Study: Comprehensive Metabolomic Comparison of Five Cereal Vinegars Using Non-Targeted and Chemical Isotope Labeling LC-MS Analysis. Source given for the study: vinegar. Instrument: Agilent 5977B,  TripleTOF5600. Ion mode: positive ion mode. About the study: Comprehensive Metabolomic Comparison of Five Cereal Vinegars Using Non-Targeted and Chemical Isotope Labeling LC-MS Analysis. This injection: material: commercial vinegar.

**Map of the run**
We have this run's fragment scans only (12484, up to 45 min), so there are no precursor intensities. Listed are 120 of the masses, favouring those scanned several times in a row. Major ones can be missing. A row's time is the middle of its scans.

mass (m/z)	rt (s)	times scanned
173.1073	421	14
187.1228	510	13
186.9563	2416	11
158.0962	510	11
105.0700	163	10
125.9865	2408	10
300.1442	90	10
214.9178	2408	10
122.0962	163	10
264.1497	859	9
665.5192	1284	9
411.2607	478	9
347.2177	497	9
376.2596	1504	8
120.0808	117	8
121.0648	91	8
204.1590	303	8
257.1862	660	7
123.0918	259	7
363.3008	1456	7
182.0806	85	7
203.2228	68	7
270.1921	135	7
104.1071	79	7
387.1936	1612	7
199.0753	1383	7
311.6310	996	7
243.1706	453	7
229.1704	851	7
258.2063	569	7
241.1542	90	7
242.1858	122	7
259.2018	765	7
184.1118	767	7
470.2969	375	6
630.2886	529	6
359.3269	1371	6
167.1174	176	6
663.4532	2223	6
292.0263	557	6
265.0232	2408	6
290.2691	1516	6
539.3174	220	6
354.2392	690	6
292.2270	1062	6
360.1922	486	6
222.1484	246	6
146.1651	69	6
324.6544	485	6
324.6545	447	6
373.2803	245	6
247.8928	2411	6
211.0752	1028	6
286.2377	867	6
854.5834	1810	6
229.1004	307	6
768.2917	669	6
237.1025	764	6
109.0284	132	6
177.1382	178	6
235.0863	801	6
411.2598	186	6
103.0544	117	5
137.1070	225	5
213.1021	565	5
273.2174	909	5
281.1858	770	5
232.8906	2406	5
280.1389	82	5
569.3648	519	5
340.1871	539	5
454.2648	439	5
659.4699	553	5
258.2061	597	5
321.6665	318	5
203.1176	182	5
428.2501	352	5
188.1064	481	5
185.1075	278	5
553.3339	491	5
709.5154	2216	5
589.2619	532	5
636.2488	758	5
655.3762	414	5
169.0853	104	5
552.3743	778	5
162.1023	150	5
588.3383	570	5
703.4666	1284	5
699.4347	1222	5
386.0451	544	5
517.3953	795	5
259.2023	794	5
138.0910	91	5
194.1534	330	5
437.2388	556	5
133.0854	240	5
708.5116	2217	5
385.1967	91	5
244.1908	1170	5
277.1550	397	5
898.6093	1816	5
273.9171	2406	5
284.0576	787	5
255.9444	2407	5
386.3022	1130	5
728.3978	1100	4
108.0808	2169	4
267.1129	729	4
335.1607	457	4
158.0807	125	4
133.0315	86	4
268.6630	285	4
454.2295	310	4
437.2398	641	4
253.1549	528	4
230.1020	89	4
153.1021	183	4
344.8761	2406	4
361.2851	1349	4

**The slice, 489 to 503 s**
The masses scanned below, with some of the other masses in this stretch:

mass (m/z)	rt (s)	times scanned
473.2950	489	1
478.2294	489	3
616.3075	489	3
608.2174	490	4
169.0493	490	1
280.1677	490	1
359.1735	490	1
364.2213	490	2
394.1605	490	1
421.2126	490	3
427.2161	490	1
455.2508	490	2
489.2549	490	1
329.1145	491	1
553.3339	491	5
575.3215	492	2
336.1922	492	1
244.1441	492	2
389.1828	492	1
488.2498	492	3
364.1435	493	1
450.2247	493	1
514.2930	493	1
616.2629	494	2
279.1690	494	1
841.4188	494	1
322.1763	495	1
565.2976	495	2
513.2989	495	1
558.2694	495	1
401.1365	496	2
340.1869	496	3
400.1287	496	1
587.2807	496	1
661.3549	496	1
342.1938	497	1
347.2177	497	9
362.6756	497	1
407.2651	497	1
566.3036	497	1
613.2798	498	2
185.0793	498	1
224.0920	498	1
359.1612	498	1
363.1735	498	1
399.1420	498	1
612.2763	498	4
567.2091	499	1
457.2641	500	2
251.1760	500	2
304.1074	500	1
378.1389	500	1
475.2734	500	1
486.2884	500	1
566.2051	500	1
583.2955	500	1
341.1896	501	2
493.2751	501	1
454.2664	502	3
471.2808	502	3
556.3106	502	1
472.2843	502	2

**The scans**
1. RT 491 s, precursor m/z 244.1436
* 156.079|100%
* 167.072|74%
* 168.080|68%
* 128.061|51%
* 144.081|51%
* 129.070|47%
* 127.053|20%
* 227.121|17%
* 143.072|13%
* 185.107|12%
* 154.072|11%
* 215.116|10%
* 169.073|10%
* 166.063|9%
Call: Likely formula C14H17N3O ([M+H]+, ion C14H18N3O+).
Annotated peaks:
  215.116 C13H15N2O+ loss of CH3N
  185.107 C12H13N2+ loss of C2H5NO
  168.080 C12H10N+ loss of C2H8N2O
  167.072 C12H9N+•
  144.081 C10H10N+
  143.072 C10H9N+•
  129.070 C10H9+
  128.061 C10H8+•
  127.053 C10H7+

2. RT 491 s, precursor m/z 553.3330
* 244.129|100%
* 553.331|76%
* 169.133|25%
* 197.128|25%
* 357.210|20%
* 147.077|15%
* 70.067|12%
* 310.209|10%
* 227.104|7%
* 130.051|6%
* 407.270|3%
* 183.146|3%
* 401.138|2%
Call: Likely formula C26H44N6O7 ([M+H]+, ion C26H45N6O7+). Likely class: Polypeptides.
Annotated peaks:
  553.331 C26H45N6O7+ precursor
  357.210 C11H29N6O7+
  310.209 C11H28N5O5+
  244.129 C10H18N3O4+
  197.128 C10H17N2O2+
  169.133 C9H17N2O+
  147.077 C5H11N2O3+

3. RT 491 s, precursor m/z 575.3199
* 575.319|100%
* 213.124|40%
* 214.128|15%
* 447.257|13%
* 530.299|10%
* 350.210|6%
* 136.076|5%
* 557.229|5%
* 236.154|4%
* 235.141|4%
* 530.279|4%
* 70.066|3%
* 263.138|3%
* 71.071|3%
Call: Likely formula C26H44N6O7 ([M+Na]+, ion C26H44N6NaO7+). Likely class: Polypeptides. Another ion of the same compound would help confirm this.
Annotated peaks:
  575.319 C26H44N6NaO7+ precursor
  530.299 C25H41N5NaO6+ loss of CH3NO
  136.076 C8H10NO+
  70.066 C4H8N+

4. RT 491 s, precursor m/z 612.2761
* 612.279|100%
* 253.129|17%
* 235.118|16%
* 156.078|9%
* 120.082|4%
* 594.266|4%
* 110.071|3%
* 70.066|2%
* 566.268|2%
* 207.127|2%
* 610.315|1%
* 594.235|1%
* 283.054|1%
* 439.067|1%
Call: Likely formula C29H37N7O8 ([M+H]+, ion C29H38N7O8+).
Annotated peaks:
  612.279 C29H38N7O8+ precursor
  594.266 C29H36N7O7+ loss of H2O
  566.268 C28H36N7O6+ loss of CH2O2
  120.082 C8H10N+
  110.071 C5H8N3+
  70.066 C4H8N+

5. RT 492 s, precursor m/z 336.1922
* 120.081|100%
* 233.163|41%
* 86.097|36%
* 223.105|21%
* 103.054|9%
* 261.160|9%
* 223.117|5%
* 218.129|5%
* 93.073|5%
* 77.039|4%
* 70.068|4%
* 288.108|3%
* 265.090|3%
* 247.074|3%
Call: Tentatively Ile-Phe-Gly, CCC(C)C(N)C(=O)NC(Cc1ccccc1)C(=O)NCC(=O)O or a related isomer (C17H25N3O4, [M+H]+). Likely class: Polypeptides.
Possible structures for C17H25N3O4 [M+H]+ (probability):
  0.29 Ile-Phe-Gly, CCC(C)C(N)C(=O)NC(Cc1ccccc1)C(=O)NCC(=O)O
  0.71 something else
Annotated peaks:
  261.160 C15H21N2O2+ loss of C2H5NO2
  233.163 C14H21N2O+
  218.129 C12H16N3O+
  120.081 C8H10N+
  103.054 C8H7+
  86.097 C5H12N+
  77.039 C6H5+

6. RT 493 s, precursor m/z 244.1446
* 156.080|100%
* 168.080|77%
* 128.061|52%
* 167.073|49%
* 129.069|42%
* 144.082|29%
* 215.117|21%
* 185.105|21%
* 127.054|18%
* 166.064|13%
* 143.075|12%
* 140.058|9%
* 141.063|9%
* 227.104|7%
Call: Likely formula C14H17N3O ([M+H]+, ion C14H18N3O+).
Annotated peaks:
  215.117 C13H15N2O+ loss of CH3N
  168.080 C12H10N+ loss of C2H8N2O
  167.073 C12H9N+•
  166.064 C12H8N+
  156.080 C11H10N+ loss of C3H8N2O
  144.082 C10H10N+
  129.069 C10H9+
  128.061 C10H8+•
  127.054 C10H7+

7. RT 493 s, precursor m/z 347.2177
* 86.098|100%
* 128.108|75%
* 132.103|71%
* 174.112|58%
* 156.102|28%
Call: The ion is C16H31N2O6+. Likely class: Carboxylic acids and derivatives.
Annotated peaks:
  174.112 C8H16NO3+
  156.102 C8H14NO2+
  132.103 C6H14NO2+
  128.108 C7H14NO+

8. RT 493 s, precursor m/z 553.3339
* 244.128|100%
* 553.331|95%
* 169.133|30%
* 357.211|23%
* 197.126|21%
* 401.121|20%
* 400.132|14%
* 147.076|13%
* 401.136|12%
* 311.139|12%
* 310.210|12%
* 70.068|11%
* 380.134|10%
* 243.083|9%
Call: Tentative composition C26H45N6O7+.
Possible structures for C26H44N6O7 [M+H]+ (probability):
  0.29 CC(C)CC(N)C(=O)N1CCCC1C(=O)NC(C(=O)N1CCCC1C(=O)NC(CCC(N)=O)C(=O)O)C(C)C
  0.71 something else
Annotated peaks:
  553.331 C26H45N6O7+ precursor
  310.210 C11H28N5O5+
  243.083 C7H11N6O4+
  197.126 C5H17N4O4+
  147.076 C5H11N2O3+

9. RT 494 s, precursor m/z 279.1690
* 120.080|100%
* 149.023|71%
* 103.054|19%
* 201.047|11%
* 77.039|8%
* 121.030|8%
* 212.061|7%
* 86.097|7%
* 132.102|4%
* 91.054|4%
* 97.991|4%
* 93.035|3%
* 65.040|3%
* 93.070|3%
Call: Likely formula C15H22N2O3 ([M+H]+, ion C15H23N2O3+). Likely class: Carboxylic acids and derivatives.
Possible structures for C15H22N2O3 [M+H]+ (probability):
  0.05 H-Leu-Phe-OH, CC(C)CC(N)C(=O)NC(Cc1ccccc1)C(=O)O
  0.05 H-Phe-Leu-OH, CC(C)CC(NC(=O)C(N)Cc1ccccc1)C(=O)O
  0.90 something else
Annotated peaks:
  149.023 C8H5O3+
  132.102 C6H14NO2+
  121.030 C7H5O2+
  120.080 C8H10N+
  103.054 C8H7+
  86.097 C5H12N+
  77.039 C6H5+

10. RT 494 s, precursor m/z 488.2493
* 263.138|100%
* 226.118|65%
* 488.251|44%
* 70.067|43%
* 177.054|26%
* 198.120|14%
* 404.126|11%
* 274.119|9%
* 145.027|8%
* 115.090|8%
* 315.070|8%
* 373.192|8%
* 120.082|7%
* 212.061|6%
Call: Likely formula C24H33N5O6 ([M+H]+, ion C24H34N5O6+). Likely class: Polypeptides.
Possible structures for C24H33N5O6 [M+H]+ (probability):
  0.12 NC(=O)CCC(NC(=O)C1CCCN1)C(=O)N1CCCC1C(=O)NC(Cc1ccccc1)C(=O)O (in silico)
  0.88 something else
Annotated peaks:
  488.251 C24H34N5O6+ precursor
  315.070 C14H11N4O5+
  274.119 C14H16N3O3+
  226.118 C10H16N3O3+
  120.082 C8H10N+

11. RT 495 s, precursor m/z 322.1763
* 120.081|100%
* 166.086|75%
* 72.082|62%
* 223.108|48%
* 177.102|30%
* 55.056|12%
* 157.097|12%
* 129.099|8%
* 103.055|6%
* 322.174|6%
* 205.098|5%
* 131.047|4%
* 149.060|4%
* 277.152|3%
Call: [M+H]+ of C16H23N3O4; probably Val-Gly-Phe, CC(C)C(N)C(=O)NCC(=O)NC(Cc1ccccc1)C(=O)O or a near isomer. Likely class: Polypeptides.
Annotated peaks:
  322.174 C16H24N3O4+ precursor
  223.108 C11H15N2O3+ loss of C5H9NO
  205.098 C11H13N2O2+
  177.102 C10H13N2O+
  166.086 C9H12NO2+
  157.097 C7H13N2O2+
  120.081 C8H10N+
  103.055 C8H7+

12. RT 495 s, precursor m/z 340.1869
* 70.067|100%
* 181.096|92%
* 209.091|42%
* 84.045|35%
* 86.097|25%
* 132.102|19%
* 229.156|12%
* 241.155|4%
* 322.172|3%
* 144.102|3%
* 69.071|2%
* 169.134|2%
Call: The ion is C16H26N3O5+.
Annotated peaks:
  229.156 C11H21N2O3+
  209.091 C10H13N2O3+
  181.096 C9H13N2O2+
  132.102 C6H14NO2+
  86.097 C5H12N+
  84.045 C4H6NO+

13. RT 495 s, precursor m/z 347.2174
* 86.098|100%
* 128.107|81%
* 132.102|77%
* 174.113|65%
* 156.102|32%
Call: The ion is C16H31N2O6+. Likely class: Carboxylic acids and derivatives.
Annotated peaks:
  174.113 C8H16NO3+
  156.102 C8H14NO2+
  132.102 C6H14NO2+
  128.107 C7H14NO+

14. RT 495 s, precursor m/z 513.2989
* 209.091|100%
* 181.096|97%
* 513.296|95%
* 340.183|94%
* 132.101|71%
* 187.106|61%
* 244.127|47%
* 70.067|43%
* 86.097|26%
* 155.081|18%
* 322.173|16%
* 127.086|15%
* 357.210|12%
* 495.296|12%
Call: Tentative formulas, best first: C26H45N2O6S+ 0.08. Fragments with one fitting formula: 86.097 C5H12N+. Commonly read as 86.097 (leucine or isoleucine immonium), though other structures fit.

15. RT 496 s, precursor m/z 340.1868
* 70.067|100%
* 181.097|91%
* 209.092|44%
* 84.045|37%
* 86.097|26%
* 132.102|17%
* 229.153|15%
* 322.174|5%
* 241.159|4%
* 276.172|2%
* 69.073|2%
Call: The ion is C16H26N3O5+.
Annotated peaks:
  322.174 C16H24N3O4+ loss of H2O
  209.092 C10H13N2O3+
  181.097 C9H13N2O2+
  132.102 C6H14NO2+
  86.097 C5H12N+
  84.045 C4H6NO+

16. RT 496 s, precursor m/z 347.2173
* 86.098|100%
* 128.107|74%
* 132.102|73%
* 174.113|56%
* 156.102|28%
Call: The ion is C16H31N2O6+. Likely class: Carboxylic acids and derivatives.
Annotated peaks:
  174.113 C8H16NO3+
  156.102 C8H14NO2+
  132.102 C6H14NO2+
  128.107 C7H14NO+

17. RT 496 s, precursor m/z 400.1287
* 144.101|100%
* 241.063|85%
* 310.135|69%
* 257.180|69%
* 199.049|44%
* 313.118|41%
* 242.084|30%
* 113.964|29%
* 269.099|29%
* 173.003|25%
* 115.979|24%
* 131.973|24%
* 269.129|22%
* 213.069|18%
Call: No confident match or formula.

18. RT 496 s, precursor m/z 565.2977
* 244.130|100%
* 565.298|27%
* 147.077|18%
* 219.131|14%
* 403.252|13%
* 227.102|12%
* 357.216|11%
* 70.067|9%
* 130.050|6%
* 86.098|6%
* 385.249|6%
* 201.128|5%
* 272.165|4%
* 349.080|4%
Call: Likely formula C26H40N6O8 ([M+H]+, ion C26H41N6O8+).
Annotated peaks:
  565.298 C26H41N6O8+ precursor
  385.249 C23H33N2O3+
  349.080 C14H13N4O7+
  272.165 C17H22NO2+
  244.130 C10H18N3O4+
  201.128 C14H17O+
  147.077 C5H11N2O3+
  130.050 C5H8NO3+

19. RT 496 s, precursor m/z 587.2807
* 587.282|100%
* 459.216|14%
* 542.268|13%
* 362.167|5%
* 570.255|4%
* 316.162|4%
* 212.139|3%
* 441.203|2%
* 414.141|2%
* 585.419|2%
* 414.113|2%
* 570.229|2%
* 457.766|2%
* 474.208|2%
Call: Elutes with scan 18, and together they fit one molecule, C26H40N6O8, as [M+H]+ there and [M+Na]+ here. So this ion is probably C26H40N6NaO8+.
Annotated peaks:
  587.282 C26H40N6NaO8+ precursor
  570.255 C26H37N5NaO8+ loss of NH3
  414.141 C17H21N5NaO6+
  414.113 C19H21NNaO8+
  212.139 C10H18N3O2+

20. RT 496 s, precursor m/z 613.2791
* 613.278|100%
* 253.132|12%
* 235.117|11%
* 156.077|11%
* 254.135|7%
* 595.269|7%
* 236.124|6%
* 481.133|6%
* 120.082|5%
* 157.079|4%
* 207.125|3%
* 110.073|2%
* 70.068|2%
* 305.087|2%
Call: Likely formula C29H37N7O8 ([M+H]+, ion C29H38N7O8+). The selected precursor is its M+1 isotope peak.

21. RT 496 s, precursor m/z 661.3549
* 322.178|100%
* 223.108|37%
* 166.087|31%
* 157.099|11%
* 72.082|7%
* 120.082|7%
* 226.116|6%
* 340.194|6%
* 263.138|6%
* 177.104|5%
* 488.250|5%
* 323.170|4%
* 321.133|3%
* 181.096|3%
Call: The ion is C32H49N6O9+. Another ion of the same compound would help confirm this.
Annotated peaks:
  488.250 C24H34N5O6+
  263.138 C14H19N2O3+
  226.116 C5H16N5O5+
  223.108 C11H15N2O3+
  166.087 C9H12NO2+
  120.082 C8H10N+
  72.082 C4H10N+

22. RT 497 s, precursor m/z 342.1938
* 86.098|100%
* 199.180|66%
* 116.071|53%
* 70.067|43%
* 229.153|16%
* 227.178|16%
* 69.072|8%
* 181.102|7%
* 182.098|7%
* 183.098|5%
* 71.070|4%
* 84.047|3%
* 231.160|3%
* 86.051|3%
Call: Tentative composition C16H26N3O5+. The selected precursor is its M+2 isotope peak.

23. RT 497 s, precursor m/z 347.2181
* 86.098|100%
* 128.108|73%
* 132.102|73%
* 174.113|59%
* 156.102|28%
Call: The ion is C16H31N2O6+. Likely class: Carboxylic acids and derivatives.
Annotated peaks:
  174.113 C8H16NO3+
  156.102 C8H14NO2+
  132.102 C6H14NO2+
  128.108 C7H14NO+

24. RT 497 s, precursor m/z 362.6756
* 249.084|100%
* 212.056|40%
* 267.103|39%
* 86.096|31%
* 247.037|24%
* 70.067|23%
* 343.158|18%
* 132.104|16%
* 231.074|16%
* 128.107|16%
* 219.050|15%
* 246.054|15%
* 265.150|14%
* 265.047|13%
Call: Fragments with one fitting formula: 86.096 C5H12N+. Commonly read as 86.096 (leucine or isoleucine immonium), though other structures fit.

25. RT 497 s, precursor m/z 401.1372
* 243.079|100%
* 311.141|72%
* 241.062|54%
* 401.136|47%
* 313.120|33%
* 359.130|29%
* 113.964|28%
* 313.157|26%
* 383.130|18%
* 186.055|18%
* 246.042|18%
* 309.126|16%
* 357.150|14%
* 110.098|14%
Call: Tentative formulas, best first: C17H25N2O7S+ 0.45.

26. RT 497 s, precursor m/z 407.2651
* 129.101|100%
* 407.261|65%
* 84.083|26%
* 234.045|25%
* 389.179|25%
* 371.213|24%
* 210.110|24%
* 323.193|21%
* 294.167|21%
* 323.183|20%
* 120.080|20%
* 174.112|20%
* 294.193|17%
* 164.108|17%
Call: Fragments with one fitting formula: 164.108 C10H14NO+.

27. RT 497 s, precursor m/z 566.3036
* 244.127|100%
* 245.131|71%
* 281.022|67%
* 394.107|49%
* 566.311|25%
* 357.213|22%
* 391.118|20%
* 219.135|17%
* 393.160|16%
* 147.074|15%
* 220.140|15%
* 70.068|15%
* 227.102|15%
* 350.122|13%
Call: Tentative composition C26H41N6O8+. The selected precursor is its M+1 isotope peak.

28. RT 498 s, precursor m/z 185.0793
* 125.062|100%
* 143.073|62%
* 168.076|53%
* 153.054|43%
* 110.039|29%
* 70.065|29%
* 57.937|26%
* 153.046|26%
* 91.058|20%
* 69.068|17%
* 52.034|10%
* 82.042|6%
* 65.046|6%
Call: Losses from the precursor: CH4O to 153.054.

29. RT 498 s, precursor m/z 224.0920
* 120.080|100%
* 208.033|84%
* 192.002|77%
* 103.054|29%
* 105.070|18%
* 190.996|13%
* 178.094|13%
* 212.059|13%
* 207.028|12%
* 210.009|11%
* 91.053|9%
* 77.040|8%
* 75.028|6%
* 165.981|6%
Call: Fragments with one fitting formula: 120.080 C8H10N+, 105.070 C8H9+, 103.054 C8H7+, 77.040 C6H5+. Commonly read as 120.080 (phenylalanine immonium), though other structures fit.

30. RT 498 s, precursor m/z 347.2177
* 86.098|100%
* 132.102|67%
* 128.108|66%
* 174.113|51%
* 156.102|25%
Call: The ion is C16H31N2O6+. Likely class: Carboxylic acids and derivatives.
Annotated peaks:
  174.113 C8H16NO3+
  156.102 C8H14NO2+
  132.102 C6H14NO2+
  128.108 C7H14NO+

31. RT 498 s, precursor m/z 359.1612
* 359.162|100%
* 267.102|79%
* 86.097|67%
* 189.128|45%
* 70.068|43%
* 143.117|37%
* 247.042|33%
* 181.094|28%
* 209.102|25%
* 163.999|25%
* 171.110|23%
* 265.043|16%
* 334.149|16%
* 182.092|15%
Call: Fragments with one fitting formula: 86.097 C5H12N+. Commonly read as 86.097 (leucine or isoleucine immonium), though other structures fit.

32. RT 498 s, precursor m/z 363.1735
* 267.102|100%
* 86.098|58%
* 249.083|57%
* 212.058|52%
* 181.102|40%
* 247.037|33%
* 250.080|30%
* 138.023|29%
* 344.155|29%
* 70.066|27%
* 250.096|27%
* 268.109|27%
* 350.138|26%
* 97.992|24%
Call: Fragments with one fitting formula: 70.066 C4H8N+. Commonly read as 70.066 (proline immonium), though other structures fit.

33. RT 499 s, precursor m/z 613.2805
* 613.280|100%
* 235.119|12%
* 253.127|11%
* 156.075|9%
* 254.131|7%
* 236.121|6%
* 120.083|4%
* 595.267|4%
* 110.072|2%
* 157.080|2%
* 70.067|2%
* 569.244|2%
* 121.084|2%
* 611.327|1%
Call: Tentative composition C29H38N7O8+. The selected precursor is its M+1 isotope peak.

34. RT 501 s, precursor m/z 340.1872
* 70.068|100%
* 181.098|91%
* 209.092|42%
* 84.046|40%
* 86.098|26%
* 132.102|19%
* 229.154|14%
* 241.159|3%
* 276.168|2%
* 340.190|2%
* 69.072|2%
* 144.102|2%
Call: The ion is C16H26N3O5+.
Annotated peaks:
  340.190 C16H26N3O5+ precursor
  229.154 C11H21N2O3+
  209.092 C10H13N2O3+
  181.098 C9H13N2O2+
  132.102 C6H14NO2+

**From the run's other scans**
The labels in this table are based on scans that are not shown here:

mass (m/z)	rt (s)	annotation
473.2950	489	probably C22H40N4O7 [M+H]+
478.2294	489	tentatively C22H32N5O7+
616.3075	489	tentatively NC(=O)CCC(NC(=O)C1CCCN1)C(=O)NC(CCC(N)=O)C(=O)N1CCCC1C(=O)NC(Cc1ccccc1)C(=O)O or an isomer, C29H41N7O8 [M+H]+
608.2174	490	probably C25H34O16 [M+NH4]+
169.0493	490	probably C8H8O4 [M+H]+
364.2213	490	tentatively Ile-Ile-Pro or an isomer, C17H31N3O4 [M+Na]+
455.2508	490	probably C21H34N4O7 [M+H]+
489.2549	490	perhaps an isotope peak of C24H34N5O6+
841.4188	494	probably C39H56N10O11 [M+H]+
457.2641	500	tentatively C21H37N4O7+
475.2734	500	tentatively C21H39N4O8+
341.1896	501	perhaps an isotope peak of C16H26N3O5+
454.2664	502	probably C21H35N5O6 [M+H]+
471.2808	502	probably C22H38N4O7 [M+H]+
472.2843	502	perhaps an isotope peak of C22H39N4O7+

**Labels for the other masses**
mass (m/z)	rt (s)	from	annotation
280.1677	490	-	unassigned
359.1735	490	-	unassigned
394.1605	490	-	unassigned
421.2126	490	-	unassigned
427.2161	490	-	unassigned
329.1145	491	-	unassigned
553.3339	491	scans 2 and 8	probably C26H44N6O7 [M+H]+
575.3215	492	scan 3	probably C26H44N6O7 [M+Na]+
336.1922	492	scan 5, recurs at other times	tentatively Ile-Phe-Gly or an isomer, C17H25N3O4 [M+H]+ (perhaps background, or a peak's tail)
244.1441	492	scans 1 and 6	probably C14H17N3O [M+H]+
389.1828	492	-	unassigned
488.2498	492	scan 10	probably C24H33N5O6 [M+H]+
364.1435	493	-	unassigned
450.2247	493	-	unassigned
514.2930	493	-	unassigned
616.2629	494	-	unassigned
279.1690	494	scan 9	probably C15H22N2O3 [M+H]+
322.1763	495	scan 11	likely Val-Gly-Phe or an isomer, C16H23N3O4 [M+H]+
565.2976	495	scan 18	probably C26H40N6O8 [M+H]+
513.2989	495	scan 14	unassigned
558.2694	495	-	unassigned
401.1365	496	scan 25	unassigned
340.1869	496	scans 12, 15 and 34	C16H26N3O5+
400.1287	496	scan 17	unassigned
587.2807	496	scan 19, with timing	probably [M+Na]+ of the molecule that gives 565.2976 (C26H40N6O8)
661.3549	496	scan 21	probably C32H49N6O9+
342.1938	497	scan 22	perhaps an isotope peak of C16H26N3O5+
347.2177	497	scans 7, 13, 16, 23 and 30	C16H31N2O6+
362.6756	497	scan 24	unassigned
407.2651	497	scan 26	unassigned
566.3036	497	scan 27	perhaps an isotope peak of C26H41N6O8+
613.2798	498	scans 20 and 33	perhaps an isotope peak of C29H38N7O8+
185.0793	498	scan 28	unassigned
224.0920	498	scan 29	unassigned
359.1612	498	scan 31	unassigned
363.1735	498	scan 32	unassigned
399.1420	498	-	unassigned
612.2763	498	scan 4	probably C29H37N7O8 [M+H]+
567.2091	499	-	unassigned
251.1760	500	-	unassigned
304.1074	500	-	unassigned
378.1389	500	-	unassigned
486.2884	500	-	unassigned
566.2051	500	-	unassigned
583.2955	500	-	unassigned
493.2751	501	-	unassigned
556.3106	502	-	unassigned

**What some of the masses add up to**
- At 495 s, 2 masses probably come from one molecule, C26H40N6O8: 565.2976 [M+H]+ and 587.2807 [M+Na]+.